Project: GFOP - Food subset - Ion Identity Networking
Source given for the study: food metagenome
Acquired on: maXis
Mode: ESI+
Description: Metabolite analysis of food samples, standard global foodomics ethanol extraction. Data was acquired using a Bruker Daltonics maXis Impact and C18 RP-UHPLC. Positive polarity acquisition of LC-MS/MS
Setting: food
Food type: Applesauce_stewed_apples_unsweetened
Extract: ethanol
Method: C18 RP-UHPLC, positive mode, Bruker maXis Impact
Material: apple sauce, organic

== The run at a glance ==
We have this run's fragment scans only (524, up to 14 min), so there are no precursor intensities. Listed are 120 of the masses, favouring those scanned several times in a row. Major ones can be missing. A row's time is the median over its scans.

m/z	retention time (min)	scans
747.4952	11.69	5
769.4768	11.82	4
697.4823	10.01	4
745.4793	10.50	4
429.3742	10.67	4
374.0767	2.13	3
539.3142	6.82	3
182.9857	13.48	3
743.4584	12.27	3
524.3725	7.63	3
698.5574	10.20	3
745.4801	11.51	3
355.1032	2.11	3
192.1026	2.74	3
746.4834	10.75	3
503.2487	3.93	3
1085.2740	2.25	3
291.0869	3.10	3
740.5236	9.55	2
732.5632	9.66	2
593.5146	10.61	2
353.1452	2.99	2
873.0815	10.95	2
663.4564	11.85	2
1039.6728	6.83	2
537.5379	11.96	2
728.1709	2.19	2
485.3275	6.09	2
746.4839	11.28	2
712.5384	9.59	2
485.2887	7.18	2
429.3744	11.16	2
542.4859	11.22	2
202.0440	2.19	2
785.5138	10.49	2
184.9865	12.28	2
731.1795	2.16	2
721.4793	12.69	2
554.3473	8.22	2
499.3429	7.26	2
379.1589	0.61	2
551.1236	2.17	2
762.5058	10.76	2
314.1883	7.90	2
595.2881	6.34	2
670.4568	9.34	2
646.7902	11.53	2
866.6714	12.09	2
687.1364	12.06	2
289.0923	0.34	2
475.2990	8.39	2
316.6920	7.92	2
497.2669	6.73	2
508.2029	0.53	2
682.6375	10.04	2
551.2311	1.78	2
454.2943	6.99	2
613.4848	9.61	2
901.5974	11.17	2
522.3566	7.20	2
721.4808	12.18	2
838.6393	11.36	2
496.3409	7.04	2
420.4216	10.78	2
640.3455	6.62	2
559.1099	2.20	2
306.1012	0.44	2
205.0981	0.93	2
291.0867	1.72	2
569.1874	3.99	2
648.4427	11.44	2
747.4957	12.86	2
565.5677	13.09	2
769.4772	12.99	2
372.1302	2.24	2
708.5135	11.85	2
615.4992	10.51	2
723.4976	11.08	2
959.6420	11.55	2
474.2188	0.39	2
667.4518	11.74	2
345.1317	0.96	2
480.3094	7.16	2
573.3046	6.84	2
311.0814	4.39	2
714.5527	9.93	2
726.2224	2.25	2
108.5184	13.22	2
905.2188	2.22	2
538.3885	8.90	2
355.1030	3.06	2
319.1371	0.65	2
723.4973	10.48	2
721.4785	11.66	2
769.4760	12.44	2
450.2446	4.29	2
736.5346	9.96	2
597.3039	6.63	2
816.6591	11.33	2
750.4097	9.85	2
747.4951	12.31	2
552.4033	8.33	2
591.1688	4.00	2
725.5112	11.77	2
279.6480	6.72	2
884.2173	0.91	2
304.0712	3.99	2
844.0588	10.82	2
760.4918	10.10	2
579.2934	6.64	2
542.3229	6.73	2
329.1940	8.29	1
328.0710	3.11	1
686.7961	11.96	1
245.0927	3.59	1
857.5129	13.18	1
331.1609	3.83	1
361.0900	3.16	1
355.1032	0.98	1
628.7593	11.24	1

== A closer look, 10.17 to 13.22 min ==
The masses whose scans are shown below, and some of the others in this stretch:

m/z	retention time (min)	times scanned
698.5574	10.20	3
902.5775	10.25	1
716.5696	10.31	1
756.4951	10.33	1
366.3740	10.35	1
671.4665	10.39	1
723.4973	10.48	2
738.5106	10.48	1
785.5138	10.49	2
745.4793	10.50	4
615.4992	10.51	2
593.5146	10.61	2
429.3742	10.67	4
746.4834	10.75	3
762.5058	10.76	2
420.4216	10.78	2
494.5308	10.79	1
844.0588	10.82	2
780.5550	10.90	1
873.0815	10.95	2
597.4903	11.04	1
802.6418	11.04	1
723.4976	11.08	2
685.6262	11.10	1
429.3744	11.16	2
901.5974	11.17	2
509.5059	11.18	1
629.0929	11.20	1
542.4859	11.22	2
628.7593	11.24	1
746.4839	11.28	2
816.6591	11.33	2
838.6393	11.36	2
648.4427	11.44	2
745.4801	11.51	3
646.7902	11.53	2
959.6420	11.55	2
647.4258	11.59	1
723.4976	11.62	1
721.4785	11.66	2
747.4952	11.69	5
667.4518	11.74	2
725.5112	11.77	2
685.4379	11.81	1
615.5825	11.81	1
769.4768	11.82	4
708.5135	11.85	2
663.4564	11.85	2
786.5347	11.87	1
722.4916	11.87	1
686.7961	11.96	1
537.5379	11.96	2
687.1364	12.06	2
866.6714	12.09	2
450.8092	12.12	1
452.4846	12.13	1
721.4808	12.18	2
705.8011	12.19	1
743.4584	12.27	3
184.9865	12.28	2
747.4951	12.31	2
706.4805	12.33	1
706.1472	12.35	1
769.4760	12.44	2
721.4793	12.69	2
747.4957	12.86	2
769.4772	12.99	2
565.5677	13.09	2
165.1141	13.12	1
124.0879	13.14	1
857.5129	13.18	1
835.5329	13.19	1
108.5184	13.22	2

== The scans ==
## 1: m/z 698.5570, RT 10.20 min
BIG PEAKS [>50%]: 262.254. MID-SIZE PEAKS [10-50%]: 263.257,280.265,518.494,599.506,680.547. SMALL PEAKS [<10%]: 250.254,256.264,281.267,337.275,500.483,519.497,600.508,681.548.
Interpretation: Ion C40H76NO8+, likely [M+H]+ of C40H75NO8; structure open. Class: Sphingolipids.
Peak assignments:
  599.506: C39H67O4+
  280.265: C18H34NO+
  262.254: C18H32N+
  250.254: C17H32N+

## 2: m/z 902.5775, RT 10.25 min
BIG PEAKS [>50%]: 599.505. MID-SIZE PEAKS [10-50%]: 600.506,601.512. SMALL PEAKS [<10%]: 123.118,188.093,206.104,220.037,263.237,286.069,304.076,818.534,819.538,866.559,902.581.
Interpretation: Composition C47H85NO13P+; not identified further.

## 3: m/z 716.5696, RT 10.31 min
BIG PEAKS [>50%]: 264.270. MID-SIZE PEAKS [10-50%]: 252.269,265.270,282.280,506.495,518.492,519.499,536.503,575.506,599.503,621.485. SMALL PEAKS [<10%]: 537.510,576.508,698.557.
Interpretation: A weak lead: HexCer 34:1;O3, C40H77NO9, [M+H]+.
Peak assignments:
  575.506: C37H67O4+
  506.495: C33H64NO2+
  282.280: C18H36NO+
  264.270: C18H34N+
  252.269: C17H34N+

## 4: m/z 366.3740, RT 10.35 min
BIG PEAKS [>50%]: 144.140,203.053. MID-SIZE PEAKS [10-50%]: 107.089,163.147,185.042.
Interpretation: Composition C24H48NO+; not identified further. A better scan would help confirm this.

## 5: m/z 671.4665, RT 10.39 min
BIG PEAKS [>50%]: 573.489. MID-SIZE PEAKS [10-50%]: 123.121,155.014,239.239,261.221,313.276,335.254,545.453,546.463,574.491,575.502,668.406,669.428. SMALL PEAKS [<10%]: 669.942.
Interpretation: Best ion formula, uncertain: C37H68O8P+. The call may need more than this one scan.

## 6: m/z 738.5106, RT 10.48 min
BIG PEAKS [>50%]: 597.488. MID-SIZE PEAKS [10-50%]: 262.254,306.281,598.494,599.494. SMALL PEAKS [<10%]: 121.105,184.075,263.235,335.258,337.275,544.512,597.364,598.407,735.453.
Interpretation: Composition C41H73NO8P+; not identified further.

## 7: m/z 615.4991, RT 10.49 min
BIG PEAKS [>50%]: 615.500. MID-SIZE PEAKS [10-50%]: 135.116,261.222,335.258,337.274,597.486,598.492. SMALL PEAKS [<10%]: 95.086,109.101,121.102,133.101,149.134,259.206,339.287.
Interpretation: Composition C39H67O5+; not identified further. A better scan would help confirm this.

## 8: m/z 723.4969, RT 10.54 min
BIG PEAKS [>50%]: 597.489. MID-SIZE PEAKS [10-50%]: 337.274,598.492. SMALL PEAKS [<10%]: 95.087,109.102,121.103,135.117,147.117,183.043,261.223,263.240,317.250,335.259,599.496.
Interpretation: Ion C41H72O8P+, likely [M+H]+ of C41H71O8P; structure open.

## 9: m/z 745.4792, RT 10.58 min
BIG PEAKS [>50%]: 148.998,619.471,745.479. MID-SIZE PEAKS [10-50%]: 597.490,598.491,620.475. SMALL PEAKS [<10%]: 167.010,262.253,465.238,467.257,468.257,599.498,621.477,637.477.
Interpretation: Appears at about the same time as scan 8, and the two masses fit one molecule, C41H71O8P, as [M+H]+ there and [M+Na]+ here. The ion is then C41H71NaO8P+.
Peak assignments:
  745.479: C41H71NaO8P+ precursor
  637.477: C39H67NaO3P+
  467.257: C23H41NaO6P+
  167.010: C2H9NaO5P+
  148.998: C2H7NaO4P+

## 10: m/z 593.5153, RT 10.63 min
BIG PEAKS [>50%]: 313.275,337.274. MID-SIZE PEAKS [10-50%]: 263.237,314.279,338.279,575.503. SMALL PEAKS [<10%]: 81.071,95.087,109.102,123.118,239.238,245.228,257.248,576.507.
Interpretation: Best ion formula, uncertain: C37H69O5+.

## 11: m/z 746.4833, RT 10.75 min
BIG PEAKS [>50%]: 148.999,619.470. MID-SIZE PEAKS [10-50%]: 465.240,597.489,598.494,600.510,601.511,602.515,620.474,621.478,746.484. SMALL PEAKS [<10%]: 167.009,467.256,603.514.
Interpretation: Best ion formula, uncertain: C41H71NaO8P+. The selected precursor is its M+1 isotope peak.

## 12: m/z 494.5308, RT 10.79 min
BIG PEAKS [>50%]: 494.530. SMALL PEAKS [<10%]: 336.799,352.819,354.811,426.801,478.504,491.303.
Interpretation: Likely inorganic or metal-containing ion.

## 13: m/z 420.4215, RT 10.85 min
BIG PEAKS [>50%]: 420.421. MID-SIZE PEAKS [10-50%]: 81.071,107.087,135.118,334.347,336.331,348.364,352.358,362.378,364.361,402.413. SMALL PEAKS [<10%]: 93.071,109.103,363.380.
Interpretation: Neutral losses: H2O to 402.413, C4H8 to 364.361. Small ions: 135.118 C10H15+, 81.071 C6H9+.

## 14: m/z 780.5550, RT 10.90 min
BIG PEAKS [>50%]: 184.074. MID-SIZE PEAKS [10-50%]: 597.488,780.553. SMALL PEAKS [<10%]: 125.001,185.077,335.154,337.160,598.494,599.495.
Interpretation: PC 36:5, C44H78NO8P, [M+H]+; phosphatidylcholine by its class-specific fragments.
Peak assignments:
  780.553: C44H79NO8P+ precursor
  597.488: C32H70O7P+
  184.074: C5H15NO4P+

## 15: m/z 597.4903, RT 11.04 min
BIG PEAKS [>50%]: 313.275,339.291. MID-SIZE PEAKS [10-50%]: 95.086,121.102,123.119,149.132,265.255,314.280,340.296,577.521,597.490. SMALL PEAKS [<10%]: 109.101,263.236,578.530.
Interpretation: Small ions: 121.102 C9H13+, 95.086 C7H11+. Candidate ion formulas, none certain: C39H65O4+ 0.48.

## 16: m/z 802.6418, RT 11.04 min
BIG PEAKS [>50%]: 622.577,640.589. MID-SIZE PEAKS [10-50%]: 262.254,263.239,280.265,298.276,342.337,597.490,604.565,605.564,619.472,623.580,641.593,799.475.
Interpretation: Composition C45H88NO10+; not identified further.

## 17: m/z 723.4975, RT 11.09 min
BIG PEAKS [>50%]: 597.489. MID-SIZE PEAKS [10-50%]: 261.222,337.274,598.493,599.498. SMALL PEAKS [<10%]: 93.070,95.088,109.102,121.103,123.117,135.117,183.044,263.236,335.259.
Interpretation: Ion C41H72O8P+, likely [M+H]+ of C41H71O8P; structure open.

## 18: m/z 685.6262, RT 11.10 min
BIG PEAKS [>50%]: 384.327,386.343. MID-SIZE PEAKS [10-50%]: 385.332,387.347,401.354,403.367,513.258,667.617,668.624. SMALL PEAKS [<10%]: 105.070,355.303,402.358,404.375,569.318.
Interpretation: Best ion formula, uncertain: C44H81N2O3+.

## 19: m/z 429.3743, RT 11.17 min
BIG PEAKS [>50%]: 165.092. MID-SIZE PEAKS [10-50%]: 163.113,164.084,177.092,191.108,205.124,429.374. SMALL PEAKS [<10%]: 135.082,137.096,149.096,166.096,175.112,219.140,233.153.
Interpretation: Ion C29H49O2+, likely [M+H]+ of C29H48O2; structure open. Class: Prenol lipids.
Peak assignments:
  429.374: C29H49O2+ precursor
  219.140: C14H19O2+
  205.124: C13H17O2+
  191.108: C12H15O2+
  177.092: C11H13O2+
  165.092: C10H13O2+
  164.084: C10H12O2+•
  163.113: C11H15O+
  149.096: C10H13O+
  137.096: C9H13O+

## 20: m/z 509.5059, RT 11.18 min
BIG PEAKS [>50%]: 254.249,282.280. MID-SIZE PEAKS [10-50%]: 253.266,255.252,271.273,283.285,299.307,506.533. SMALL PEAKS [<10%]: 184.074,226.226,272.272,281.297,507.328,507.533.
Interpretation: Ion C32H65N2O2+, likely [M+H]+ of C32H64N2O2; structure open. Class: Fatty Acyls.
Ranked candidates for C32H64N2O2 [M+H]+:
  N-[2-(tetradecanoylamino)ethyl]hexadecanamide, CCCCCCCCCCCCCCCC(=O)NCCNC(=O)CCCCCCCCCCCCC, p=50%
  none of these, p=50%
Peak assignments:
  299.307: C18H39N2O+
  282.280: C18H36NO+
  281.297: C18H37N2+
  254.249: C16H32NO+
  253.266: C16H33N2+

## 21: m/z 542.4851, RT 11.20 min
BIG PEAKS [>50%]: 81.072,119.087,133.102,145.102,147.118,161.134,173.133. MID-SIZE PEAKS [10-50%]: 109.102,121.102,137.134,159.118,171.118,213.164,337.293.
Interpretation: Small ions: 173.133 C13H17+, 171.118 C13H15+, 161.134 C12H17+, 159.118 C12H15+, 147.118 C11H15+, 145.102 C11H13+, 133.102 C10H13+, 121.102 C9H13+, 119.087 C9H11+, 109.102 C8H13+.

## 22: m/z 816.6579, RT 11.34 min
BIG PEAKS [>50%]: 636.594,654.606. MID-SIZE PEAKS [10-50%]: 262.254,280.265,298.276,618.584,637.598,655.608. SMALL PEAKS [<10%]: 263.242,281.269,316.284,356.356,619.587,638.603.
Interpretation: Composition C46H90NO10+; not identified further. Class: Sphingolipids.
Peak assignments:
  654.606: C40H80NO5+
  618.584: C40H76NO3+
  356.356: C22H46NO2+
  298.276: C18H36NO2+
  280.265: C18H34NO+
  262.254: C18H32N+

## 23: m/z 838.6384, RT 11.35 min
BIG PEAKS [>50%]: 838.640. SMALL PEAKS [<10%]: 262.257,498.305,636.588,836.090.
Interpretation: Probably HexCer 40:1;O4, C46H89NO10, as [M+Na]+. This ion alone may not settle the call.
Peak assignments:
  838.640: C46H89NNaO10+ precursor
  498.305: C24H45NNaO8+

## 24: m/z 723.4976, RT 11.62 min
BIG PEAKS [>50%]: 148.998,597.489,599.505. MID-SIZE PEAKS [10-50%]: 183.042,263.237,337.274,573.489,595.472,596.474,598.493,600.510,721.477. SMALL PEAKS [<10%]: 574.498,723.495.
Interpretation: Best ion formula, uncertain: C41H72O8P+. The call may need more than this one scan.

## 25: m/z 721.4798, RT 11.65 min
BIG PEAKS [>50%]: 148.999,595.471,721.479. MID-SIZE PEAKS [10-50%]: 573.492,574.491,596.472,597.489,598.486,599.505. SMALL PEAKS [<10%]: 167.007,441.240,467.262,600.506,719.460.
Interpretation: Ion C39H71NaO8P+, likely [M+Na]+ of C39H71O8P; structure open. Class: Glycerophospholipids.
Peak assignments:
  721.479: C39H71NaO8P+ precursor
  599.505: C37H68NaO4+
  597.489: C37H66NaO4+
  573.492: C37H65O4+
  441.240: C21H39NaO6P+
  148.999: C2H7NaO4P+

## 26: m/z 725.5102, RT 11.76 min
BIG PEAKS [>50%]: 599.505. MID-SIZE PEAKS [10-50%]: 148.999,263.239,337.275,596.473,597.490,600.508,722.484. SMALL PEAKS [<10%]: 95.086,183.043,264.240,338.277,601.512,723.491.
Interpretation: Ion C41H74O8P+, likely [M+H]+ of C41H73O8P; structure open.
Peak assignments:
  599.505: C39H67O4+
  263.239: C18H31O+
  183.043: C5H12O5P+
  95.086: C7H11+

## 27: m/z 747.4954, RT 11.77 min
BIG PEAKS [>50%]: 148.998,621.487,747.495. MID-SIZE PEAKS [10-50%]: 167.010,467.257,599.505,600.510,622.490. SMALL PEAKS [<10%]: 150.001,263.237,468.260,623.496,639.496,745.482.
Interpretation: Appears at about the same time as scan 26, and the two masses fit one molecule, C41H73O8P, as [M+H]+ there and [M+Na]+ here. Tentatively CCCCCC=CCC=CCCCCCCCC(=O)OCC(COP(=O)(O)OCC)OC(=O)CCCCCCCC=CCC=CCCCCC or a related isomer (C41H73O8P, [M+Na]+). Class: Glycerophospholipids.
Peak assignments:
  747.495: C41H73NaO8P+ precursor
  599.505: C37H68NaO4+
  467.257: C23H41NaO6P+
  167.010: C2H9NaO5P+
  148.998: C2H7NaO4P+

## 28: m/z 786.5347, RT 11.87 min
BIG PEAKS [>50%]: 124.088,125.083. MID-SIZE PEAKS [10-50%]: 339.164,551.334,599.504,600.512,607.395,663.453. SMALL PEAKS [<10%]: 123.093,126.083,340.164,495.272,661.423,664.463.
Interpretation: Small ions: 125.083 C5H9N4+, 124.088 C6H10N3+, 123.093 C7H11N2+.

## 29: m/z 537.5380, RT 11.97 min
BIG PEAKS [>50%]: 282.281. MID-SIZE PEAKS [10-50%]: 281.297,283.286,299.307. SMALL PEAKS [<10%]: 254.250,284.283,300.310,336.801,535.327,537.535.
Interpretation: Tentatively N-[2-(hexadecanoylamino)ethyl]hexadecanamide, CCCCCCCCCCCCCCCC(=O)NCCNC(=O)CCCCCCCCCCCCCCC or a related isomer (C34H68N2O2, [M+H]+). Class: Fatty Acyls.
Peak assignments:
  537.535: C34H69N2O2+ precursor
  299.307: C18H39N2O+
  282.281: C18H36NO+
  281.297: C18H37N2+

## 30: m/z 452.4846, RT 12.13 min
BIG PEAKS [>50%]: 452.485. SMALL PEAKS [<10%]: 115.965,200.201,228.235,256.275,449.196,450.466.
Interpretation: Composition C30H62NO+; not identified further. A better scan would help confirm this.

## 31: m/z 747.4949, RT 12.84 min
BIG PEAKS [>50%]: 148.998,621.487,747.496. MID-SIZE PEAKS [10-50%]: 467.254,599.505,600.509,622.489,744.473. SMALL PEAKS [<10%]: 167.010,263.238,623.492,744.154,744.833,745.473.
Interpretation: Tentatively CCCCCC=CCC=CCCCCCCCC(=O)OCC(COP(=O)(O)OCC)OC(=O)CCCCCCCC=CCC=CCCCCC or a related isomer (C41H73O8P, [M+Na]+). Class: Glycerophospholipids.
Peak assignments:
  747.496: C41H73NaO8P+ precursor
  263.238: C18H31O+
  148.998: C2H7NaO4P+

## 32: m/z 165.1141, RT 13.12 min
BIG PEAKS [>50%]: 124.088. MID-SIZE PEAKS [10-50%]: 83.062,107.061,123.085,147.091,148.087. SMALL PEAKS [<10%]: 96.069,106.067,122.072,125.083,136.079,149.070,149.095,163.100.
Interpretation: Composition C8H13N4+; not identified further. This ion alone may not settle the call.
Peak assignments:
  125.083: C5H9N4+ loss of C3H4
  124.088: C6H10N3+ loss of C2H3N
  122.072: C6H8N3+ loss of C2H5N
  107.061: C6H7N2+ loss of C2H6N2
  106.067: C7H8N+ loss of CH5N3

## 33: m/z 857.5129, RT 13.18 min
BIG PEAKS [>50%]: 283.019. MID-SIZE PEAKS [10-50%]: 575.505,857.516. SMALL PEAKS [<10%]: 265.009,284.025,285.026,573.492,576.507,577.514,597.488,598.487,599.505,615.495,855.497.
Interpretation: Composition C43H79NaO13P+; not identified further.

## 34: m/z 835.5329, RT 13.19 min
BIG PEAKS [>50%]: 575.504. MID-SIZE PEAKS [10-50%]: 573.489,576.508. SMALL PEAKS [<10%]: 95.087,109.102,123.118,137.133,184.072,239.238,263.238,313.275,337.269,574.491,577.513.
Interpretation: Composition C43H80O13P+; not identified further.

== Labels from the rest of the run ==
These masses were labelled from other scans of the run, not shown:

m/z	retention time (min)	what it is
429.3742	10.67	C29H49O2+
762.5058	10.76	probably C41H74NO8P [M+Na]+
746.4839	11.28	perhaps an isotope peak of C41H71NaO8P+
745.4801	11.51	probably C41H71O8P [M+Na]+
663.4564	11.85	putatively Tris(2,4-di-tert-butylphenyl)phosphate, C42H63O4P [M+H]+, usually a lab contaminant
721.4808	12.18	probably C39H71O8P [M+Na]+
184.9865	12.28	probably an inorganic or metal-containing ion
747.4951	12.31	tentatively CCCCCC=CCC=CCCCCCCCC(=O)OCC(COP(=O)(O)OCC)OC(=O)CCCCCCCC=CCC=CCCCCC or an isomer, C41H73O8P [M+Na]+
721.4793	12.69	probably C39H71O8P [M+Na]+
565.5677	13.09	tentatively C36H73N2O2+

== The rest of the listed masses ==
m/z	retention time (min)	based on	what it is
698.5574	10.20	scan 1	probably C40H75NO8 [M+H]+
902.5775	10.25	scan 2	probably C47H85NO13P+
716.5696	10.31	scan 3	tentatively HexCer 34:1;O3, C40H77NO9 [M+H]+
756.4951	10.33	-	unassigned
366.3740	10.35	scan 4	probably C24H48NO+
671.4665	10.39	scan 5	tentatively C37H68O8P+
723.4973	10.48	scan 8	probably C41H71O8P [M+H]+
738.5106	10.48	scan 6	probably C41H73NO8P+
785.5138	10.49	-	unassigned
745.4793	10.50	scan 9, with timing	probably [M+Na]+ of the molecule that gives 723.4973 (C41H71O8P)
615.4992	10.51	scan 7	probably C39H67O5+
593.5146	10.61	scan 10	tentatively C37H69O5+
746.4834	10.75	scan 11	perhaps an isotope peak of C41H71NaO8P+
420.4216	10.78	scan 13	unassigned
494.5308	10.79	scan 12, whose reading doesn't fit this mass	unassigned
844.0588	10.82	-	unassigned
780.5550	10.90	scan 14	PC 36:5, C44H78NO8P [M+H]+
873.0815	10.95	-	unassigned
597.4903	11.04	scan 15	unassigned
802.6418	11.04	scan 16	probably C45H88NO10+
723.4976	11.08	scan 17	probably C41H71O8P [M+H]+
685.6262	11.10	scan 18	tentatively C44H81N2O3+
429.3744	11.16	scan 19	probably C29H48O2 [M+H]+
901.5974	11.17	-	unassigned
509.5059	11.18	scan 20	probably C32H64N2O2 [M+H]+
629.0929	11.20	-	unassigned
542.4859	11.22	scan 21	unassigned
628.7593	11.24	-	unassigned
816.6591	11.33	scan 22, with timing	probably [M+H]+ of the molecule that gives 838.6393 (likely HexCer 40:1;O4)
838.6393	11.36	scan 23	likely HexCer 40:1;O4, C46H89NO10 [M+Na]+
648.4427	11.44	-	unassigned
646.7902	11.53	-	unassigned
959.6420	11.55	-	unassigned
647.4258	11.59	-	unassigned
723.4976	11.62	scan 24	tentatively C41H72O8P+
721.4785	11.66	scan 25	probably C39H71O8P [M+Na]+
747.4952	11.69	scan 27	tentatively CCCCCC=CCC=CCCCCCCCC(=O)OCC(COP(=O)(O)OCC)OC(=O)CCCCCCCC=CCC=CCCCCC or an isomer, C41H73O8P [M+Na]+
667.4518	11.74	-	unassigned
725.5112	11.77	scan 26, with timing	probably [M+H]+ of the molecule that gives 747.4952 (C41H73O8P)
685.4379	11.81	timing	probably [M+Na]+ of the molecule that gives 663.4564 (putatively Tris(2,4-di-tert-butylphenyl)phosphate), usually a lab contaminant
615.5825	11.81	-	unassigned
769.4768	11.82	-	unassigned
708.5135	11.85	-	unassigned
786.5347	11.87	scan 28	unassigned
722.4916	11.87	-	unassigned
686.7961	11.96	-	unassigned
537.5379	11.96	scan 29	tentatively N-[2-(hexadecanoylamino)ethyl]hexadecanamide or an isomer, C34H68N2O2 [M+H]+, usually a lab contaminant
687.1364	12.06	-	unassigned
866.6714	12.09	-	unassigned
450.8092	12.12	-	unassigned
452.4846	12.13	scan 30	probably C30H62NO+
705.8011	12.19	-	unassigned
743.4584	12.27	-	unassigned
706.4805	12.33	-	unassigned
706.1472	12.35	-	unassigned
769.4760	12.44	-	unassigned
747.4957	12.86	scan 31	tentatively CCCCCC=CCC=CCCCCCCCC(=O)OCC(COP(=O)(O)OCC)OC(=O)CCCCCCCC=CCC=CCCCCC or an isomer, C41H73O8P [M+Na]+
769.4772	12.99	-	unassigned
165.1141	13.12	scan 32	probably C8H13N4+
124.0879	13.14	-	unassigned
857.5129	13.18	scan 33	probably C43H79NaO13P+
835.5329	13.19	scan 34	probably C43H80O13P+
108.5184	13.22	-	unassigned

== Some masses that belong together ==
- At 10.48 min, 2 masses probably come from one molecule, C41H71O8P: 723.4973 [M+H]+ and 745.4793 [M+Na]+.
- At 11.36 min, 2 masses probably come from one molecule, likely HexCer 40:1;O4 (C46H89NO10): 838.6393 [M+Na]+ and 816.6591 [M+H]+.
- At 11.69 min, 2 masses probably come from one molecule, tentatively CCCCCC=CCC=CCCCCCCCC(=O)OCC(COP(=O)(O)OCC)OC(=O)CCCCCCCC=CCC=CCCCCC or an isomer (C41H73O8P): 747.4952 [M+Na]+ and 725.5112 [M+H]+.
- At 11.85 min, 2 masses probably come from one molecule, putatively Tris(2,4-di-tert-butylphenyl)phosphate (C42H63O4P), usually a lab contaminant: 663.4564 [M+H]+ and 685.4379 [M+Na]+.